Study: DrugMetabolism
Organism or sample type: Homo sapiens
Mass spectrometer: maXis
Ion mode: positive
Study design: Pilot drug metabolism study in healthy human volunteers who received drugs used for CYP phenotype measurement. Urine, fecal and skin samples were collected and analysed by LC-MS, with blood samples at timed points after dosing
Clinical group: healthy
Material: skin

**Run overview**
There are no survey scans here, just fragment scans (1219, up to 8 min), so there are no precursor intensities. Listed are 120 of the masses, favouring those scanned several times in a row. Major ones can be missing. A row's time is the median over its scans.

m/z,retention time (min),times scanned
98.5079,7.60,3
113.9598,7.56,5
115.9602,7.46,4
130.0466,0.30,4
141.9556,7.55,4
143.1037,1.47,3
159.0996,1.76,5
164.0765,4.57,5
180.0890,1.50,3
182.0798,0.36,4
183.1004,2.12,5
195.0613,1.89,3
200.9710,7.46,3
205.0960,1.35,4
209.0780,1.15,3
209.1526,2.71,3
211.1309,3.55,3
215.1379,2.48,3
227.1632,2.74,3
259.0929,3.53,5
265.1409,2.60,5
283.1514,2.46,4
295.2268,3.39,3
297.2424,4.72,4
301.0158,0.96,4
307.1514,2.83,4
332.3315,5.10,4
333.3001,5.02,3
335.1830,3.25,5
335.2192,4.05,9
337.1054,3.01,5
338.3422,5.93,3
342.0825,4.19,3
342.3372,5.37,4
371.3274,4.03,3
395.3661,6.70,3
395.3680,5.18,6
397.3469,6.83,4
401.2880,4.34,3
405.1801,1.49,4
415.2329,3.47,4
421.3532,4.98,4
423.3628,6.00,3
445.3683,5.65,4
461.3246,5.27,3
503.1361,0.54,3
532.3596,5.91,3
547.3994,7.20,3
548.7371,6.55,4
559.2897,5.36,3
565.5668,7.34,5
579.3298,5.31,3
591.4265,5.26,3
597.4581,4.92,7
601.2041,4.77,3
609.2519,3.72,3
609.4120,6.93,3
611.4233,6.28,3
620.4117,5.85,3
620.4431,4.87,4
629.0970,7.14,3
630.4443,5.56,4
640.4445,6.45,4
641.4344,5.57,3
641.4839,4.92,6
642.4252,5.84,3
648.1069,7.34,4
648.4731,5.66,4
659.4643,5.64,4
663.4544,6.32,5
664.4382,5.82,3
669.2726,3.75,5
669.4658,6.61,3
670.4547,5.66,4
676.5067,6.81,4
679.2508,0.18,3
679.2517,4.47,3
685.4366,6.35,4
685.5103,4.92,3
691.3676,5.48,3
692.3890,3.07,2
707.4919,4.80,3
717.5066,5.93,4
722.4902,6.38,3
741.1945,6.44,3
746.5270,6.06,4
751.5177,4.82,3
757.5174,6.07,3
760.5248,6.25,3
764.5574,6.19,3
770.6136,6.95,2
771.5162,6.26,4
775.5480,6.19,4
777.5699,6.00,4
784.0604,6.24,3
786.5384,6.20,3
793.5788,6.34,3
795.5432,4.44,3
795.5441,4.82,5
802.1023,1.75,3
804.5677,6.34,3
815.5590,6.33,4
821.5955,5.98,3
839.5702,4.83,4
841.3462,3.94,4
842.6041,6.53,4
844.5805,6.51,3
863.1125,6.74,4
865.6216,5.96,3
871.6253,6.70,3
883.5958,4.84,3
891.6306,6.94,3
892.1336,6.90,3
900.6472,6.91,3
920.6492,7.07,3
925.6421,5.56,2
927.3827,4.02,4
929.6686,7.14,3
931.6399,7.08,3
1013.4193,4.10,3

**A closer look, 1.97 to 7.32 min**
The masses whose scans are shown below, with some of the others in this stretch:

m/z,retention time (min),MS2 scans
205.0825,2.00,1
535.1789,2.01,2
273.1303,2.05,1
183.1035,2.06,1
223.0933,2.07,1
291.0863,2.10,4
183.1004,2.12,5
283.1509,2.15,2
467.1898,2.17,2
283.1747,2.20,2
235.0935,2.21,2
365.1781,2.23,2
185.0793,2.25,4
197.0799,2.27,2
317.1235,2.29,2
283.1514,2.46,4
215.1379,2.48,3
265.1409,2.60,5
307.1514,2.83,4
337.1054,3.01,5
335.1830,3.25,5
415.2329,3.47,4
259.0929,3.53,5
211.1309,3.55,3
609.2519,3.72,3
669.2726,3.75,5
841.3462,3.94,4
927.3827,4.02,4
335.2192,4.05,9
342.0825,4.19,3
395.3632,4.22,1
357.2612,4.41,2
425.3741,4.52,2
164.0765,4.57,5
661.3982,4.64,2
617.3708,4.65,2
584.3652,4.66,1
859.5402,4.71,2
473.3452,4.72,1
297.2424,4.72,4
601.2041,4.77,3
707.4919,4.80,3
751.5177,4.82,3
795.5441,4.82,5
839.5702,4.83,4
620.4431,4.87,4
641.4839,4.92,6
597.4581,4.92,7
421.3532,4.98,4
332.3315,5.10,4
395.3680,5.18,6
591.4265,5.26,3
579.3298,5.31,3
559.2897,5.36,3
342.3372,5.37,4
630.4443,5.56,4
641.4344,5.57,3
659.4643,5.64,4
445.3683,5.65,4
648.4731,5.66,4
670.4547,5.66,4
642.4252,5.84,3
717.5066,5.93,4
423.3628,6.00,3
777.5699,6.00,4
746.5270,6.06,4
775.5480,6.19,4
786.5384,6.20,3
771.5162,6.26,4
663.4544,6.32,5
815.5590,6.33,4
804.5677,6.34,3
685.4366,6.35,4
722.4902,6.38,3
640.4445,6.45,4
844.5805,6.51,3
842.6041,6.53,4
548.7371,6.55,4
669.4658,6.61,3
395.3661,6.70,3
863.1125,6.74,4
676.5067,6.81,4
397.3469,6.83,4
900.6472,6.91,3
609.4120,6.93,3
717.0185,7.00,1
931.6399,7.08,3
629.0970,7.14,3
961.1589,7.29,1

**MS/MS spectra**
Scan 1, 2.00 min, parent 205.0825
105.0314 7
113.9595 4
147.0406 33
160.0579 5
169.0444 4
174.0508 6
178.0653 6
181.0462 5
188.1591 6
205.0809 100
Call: Tentative composition C10H14NaO3+. A better scan would help confirm this.

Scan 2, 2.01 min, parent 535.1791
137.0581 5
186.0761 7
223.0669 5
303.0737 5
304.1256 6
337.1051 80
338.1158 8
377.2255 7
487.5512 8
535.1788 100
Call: Tentative composition C25H26F3N4O6+. A better scan would help confirm this.

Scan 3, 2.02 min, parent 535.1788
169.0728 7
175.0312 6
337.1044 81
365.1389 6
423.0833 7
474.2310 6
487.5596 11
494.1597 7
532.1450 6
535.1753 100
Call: Tentative composition C25H26F3N4O6+. A better scan would help confirm this.

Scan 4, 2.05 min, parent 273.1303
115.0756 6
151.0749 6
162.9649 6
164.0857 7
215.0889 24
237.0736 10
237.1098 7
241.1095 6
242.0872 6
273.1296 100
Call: Losses from the precursor: CH5N to 242.0872, 2 H2O to 237.1098. No confident formula. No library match.

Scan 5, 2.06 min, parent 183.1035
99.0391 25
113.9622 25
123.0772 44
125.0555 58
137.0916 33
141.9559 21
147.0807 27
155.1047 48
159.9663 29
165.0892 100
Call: Ion formula C10H15O3+; adduct and structure open. A better scan would help confirm this.

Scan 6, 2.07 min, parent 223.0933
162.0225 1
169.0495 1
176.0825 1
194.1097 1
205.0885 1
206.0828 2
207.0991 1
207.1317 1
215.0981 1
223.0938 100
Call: Ion formula C10H16NaO4+; adduct and structure open. A better scan would help confirm this.

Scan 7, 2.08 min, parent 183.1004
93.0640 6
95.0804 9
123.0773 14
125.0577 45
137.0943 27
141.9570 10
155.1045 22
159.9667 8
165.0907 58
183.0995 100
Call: Tentative composition C10H15O3+.
Assigned peaks:
125.0577 C7H9O2+ (loss of C3H6O)
137.0943 C9H13O+ (loss of CH2O2)
155.1045 C9H15O2+ (loss of CO)
165.0907 C10H13O2+ (loss of H2O)
183.0995 precursor

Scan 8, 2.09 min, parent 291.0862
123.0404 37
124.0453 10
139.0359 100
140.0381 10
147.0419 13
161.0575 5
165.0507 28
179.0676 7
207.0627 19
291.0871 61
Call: Ion formula C15H15O6+; adduct and structure open. A better scan would help confirm this. Much of the strong signal is not assigned to this ion.

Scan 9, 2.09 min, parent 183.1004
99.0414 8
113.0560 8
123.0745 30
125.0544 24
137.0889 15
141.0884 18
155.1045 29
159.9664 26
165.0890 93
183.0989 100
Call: Tentative composition C10H15O3+.
Assigned peaks:
155.1045 C9H15O2+ (loss of CO)
165.0890 C10H13O2+ (loss of H2O)
183.0989 precursor

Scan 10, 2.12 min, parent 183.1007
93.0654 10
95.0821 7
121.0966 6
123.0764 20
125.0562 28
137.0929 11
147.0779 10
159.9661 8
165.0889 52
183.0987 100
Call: Tentative composition C10H15O3+.

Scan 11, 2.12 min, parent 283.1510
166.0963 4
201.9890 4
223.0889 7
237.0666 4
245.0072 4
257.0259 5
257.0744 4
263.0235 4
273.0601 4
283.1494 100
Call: Tentative composition C15H23O5+. A better scan would help confirm this.

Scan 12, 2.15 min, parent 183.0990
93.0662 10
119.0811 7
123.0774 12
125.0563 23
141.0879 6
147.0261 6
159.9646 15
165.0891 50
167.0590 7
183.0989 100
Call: Tentative composition C8H16NaO3+.
Assigned peaks:
123.0774 C6H12NaO+ (loss of C2H4O2)
125.0563 C5H10NaO2+ (loss of C3H6O)
141.0879 C6H14NaO2+ (loss of C2H2O)
165.0891 C8H14NaO2+ (loss of H2O)
183.0989 precursor

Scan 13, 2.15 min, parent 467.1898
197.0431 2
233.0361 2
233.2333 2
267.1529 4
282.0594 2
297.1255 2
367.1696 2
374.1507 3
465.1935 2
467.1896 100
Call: Tentative composition C21H32NaO10+. This ion alone may not settle the call.

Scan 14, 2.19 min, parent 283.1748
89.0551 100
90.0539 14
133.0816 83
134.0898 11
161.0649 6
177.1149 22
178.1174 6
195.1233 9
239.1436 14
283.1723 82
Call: Ion formula C12H27O7+; adduct and structure open. A better scan would help confirm this. Much of the strong signal is not assigned to this ion.

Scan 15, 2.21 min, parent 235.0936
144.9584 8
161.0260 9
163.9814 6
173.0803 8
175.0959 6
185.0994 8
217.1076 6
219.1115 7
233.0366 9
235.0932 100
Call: Tentative composition C11H16NaO4+. This ion alone may not settle the call.

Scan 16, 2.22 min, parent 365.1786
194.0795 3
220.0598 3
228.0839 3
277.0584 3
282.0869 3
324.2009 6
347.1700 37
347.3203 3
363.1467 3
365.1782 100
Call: Formula candidates: C17H25N4O5+, score 0.08. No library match.

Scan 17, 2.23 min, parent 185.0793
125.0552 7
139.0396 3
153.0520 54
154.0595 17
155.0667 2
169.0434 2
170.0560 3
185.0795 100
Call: Ion formula C9H13O4+; adduct and structure open. A better scan would help confirm this.

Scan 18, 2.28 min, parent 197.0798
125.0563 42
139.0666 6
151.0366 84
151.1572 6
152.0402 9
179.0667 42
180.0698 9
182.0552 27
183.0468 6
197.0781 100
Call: [M+H]+ of C10H12O4; best candidate, uncertain: beta-Hydroxypropiovanillone, COc1cc(C(=O)CCO)ccc1O. A better scan would help confirm this.
Chance of each structure for C10H12O4 [M+H]+:
beta-Hydroxypropiovanillone, COc1cc(C(=O)CCO)ccc1O: 54%
3-hydroxy-1-(3-hydroxy-4-methoxyphenyl)propan-1-one, COc1ccc(C(=O)CCO)cc1O: 3%
none of these: 43%
Assigned peaks:
151.0366 C8H7O3+ (loss of C2H6O)

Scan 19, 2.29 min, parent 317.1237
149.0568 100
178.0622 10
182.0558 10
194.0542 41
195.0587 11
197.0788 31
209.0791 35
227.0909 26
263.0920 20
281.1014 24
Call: Likely formula C14H20O8 ([M+H]+, ion C14H21O8+). Much of the strong signal is not assigned to this ion.

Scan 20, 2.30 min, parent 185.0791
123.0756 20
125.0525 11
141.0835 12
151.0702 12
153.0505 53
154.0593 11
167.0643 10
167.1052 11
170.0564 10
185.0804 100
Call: Ion formula C9H13O4+; adduct and structure open. A better scan would help confirm this. Much of the strong signal is not assigned to this ion.

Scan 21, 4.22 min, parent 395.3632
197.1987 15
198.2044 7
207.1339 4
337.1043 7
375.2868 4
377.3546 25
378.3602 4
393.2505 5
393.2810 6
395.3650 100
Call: Formula candidates: C24H47N2O2+, score 0.79. If right, neutral C24H46N2O2, [M+H]+. If C24H47N2O2+: peaks explained: 377.3546 C24H45N2O+, 197.1987 C12H25N2+. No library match.

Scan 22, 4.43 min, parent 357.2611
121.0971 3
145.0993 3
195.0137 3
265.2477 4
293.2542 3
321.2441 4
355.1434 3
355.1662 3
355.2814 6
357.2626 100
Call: No confident formula. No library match.

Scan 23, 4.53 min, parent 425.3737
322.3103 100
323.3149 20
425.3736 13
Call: [M+H]+ of C25H48N2O3; a weak lead is CCCCCCCCC=CCCCCCCCC(=O)NCCC[N+](C)(C)CC(=O)[O-] or something close to it.
Assigned peaks:
322.3103 C21H40NO+
425.3736 precursor

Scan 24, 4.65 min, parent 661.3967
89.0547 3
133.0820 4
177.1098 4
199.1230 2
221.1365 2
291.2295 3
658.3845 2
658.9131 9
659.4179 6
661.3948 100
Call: Tentative composition C30H61O15+.

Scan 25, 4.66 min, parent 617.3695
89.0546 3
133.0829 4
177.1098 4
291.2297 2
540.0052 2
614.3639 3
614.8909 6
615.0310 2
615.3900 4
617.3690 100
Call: Tentative composition C28H57O14+. A better scan would help confirm this.

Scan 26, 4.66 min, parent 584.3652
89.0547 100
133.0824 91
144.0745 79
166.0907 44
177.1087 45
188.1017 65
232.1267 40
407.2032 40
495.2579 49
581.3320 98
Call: Small ions: 144.0745 C5H10N3O2+. No confident formula. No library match.

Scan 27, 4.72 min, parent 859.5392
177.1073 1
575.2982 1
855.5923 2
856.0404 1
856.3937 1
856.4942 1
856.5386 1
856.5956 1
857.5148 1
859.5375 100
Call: Tentative composition C43H80NaO15+. A better scan would help confirm this.

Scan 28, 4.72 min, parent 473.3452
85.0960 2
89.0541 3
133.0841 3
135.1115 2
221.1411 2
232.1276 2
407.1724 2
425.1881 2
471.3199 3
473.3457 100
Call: Tentative composition C26H49O7+. A better scan would help confirm this.

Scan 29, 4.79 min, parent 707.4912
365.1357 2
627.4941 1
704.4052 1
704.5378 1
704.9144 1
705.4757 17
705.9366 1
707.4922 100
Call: Ion formula C35H72NaO12+; adduct and structure open. This ion alone may not settle the call.

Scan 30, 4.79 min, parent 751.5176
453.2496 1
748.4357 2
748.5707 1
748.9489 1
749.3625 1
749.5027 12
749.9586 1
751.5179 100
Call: Ion formula C37H76NaO13+; adduct and structure open. This ion alone may not settle the call.

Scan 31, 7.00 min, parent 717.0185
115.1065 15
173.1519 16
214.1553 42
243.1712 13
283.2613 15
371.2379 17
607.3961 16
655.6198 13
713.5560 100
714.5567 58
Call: No confident formula. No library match.

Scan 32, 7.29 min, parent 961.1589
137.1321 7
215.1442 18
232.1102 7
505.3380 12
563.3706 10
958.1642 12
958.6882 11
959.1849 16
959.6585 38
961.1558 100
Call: Small ions: 137.1321 C10H17+. No confident formula. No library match.

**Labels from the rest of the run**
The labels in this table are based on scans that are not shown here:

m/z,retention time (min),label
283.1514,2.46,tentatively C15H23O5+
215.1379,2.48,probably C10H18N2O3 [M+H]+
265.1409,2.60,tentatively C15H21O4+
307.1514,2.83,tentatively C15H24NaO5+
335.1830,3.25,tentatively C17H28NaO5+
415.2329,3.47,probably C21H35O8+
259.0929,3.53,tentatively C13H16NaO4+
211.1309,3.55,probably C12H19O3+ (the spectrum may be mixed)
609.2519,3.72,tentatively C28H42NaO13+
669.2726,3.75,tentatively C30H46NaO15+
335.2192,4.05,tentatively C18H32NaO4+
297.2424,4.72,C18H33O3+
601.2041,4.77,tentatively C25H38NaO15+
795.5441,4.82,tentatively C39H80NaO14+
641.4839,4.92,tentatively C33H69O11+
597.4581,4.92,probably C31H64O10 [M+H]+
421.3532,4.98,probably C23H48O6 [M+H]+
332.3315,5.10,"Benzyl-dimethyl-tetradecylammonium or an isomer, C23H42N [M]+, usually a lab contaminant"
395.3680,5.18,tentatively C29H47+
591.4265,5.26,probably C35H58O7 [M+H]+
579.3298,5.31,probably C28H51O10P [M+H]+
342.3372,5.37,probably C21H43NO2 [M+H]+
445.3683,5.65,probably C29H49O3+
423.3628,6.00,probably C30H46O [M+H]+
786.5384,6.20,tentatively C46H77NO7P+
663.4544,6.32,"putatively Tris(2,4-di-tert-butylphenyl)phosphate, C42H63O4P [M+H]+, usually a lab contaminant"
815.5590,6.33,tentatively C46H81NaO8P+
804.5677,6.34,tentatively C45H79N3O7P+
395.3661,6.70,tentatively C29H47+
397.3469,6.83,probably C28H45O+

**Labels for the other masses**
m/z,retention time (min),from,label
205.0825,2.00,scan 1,tentatively C10H14NaO3+
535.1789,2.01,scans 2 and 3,tentatively C25H26F3N4O6+
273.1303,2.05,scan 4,unknown
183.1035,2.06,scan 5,probably C10H15O3+
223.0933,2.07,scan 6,probably C10H16NaO4+
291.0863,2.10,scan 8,probably C15H15O6+ (the spectrum may be mixed)
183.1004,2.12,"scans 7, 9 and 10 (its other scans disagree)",tentatively C10H15O3+
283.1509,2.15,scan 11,tentatively C15H23O5+
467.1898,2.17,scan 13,tentatively C21H32NaO10+
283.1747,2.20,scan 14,"probably C12H27O7+ (the spectrum may be mixed), in a PEG-type series, so probably a contaminant"
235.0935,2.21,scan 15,tentatively C11H16NaO4+
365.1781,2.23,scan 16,unknown
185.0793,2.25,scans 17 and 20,probably C9H13O4+
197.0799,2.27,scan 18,"tentatively beta-Hydroxypropiovanillone, C10H12O4 [M+H]+"
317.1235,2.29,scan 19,probably C14H20O8 [M+H]+ (the spectrum may be mixed)
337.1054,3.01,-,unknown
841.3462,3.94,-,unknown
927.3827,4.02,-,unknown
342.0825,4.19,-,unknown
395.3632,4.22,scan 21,unknown
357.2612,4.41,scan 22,unknown
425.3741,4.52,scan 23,"tentatively CCCCCCCCC=CCCCCCCCC(=O)NCCC[N+](C)(C)CC(=O)[O-] or an isomer, C25H48N2O3 [M+H]+, usually a lab contaminant"
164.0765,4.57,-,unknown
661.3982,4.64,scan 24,"tentatively C30H61O15+, in a PEG-type series, so probably a contaminant"
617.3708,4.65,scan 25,"tentatively C28H57O14+, in a PEG-type series, so probably a contaminant"
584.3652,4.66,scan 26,unknown
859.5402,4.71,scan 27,"tentatively C43H80NaO15+, in a PEG-type series, so probably a contaminant"
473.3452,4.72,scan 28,tentatively C26H49O7+
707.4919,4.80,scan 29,probably C35H72NaO12+
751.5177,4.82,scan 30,probably C37H76NaO13+
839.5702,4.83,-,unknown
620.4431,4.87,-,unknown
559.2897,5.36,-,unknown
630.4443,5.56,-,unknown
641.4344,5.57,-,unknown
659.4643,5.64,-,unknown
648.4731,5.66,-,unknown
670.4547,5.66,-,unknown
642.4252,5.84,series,"likely an ethoxylated polymer, in a series with steps of C2H4O"
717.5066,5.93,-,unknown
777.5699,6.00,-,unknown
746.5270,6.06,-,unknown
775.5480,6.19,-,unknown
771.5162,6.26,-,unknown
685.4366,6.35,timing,"probably [M+Na]+ of the molecule that gives 663.4544 (putatively Tris(2,4-di-tert-butylphenyl)phosphate), usually a lab contaminant"
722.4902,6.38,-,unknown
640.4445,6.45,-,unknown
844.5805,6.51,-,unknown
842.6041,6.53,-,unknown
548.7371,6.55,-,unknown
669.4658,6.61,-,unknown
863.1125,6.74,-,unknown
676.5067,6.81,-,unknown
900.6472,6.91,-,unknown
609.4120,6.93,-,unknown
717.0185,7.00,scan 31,unknown
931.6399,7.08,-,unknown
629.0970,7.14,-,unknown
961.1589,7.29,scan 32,unknown

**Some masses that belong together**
- At 6.32 min, 2 masses probably come from one molecule, putatively Tris(2,4-di-tert-butylphenyl)phosphate (C42H63O4P), usually a lab contaminant: 663.4544 [M+H]+ and 685.4366 [M+Na]+.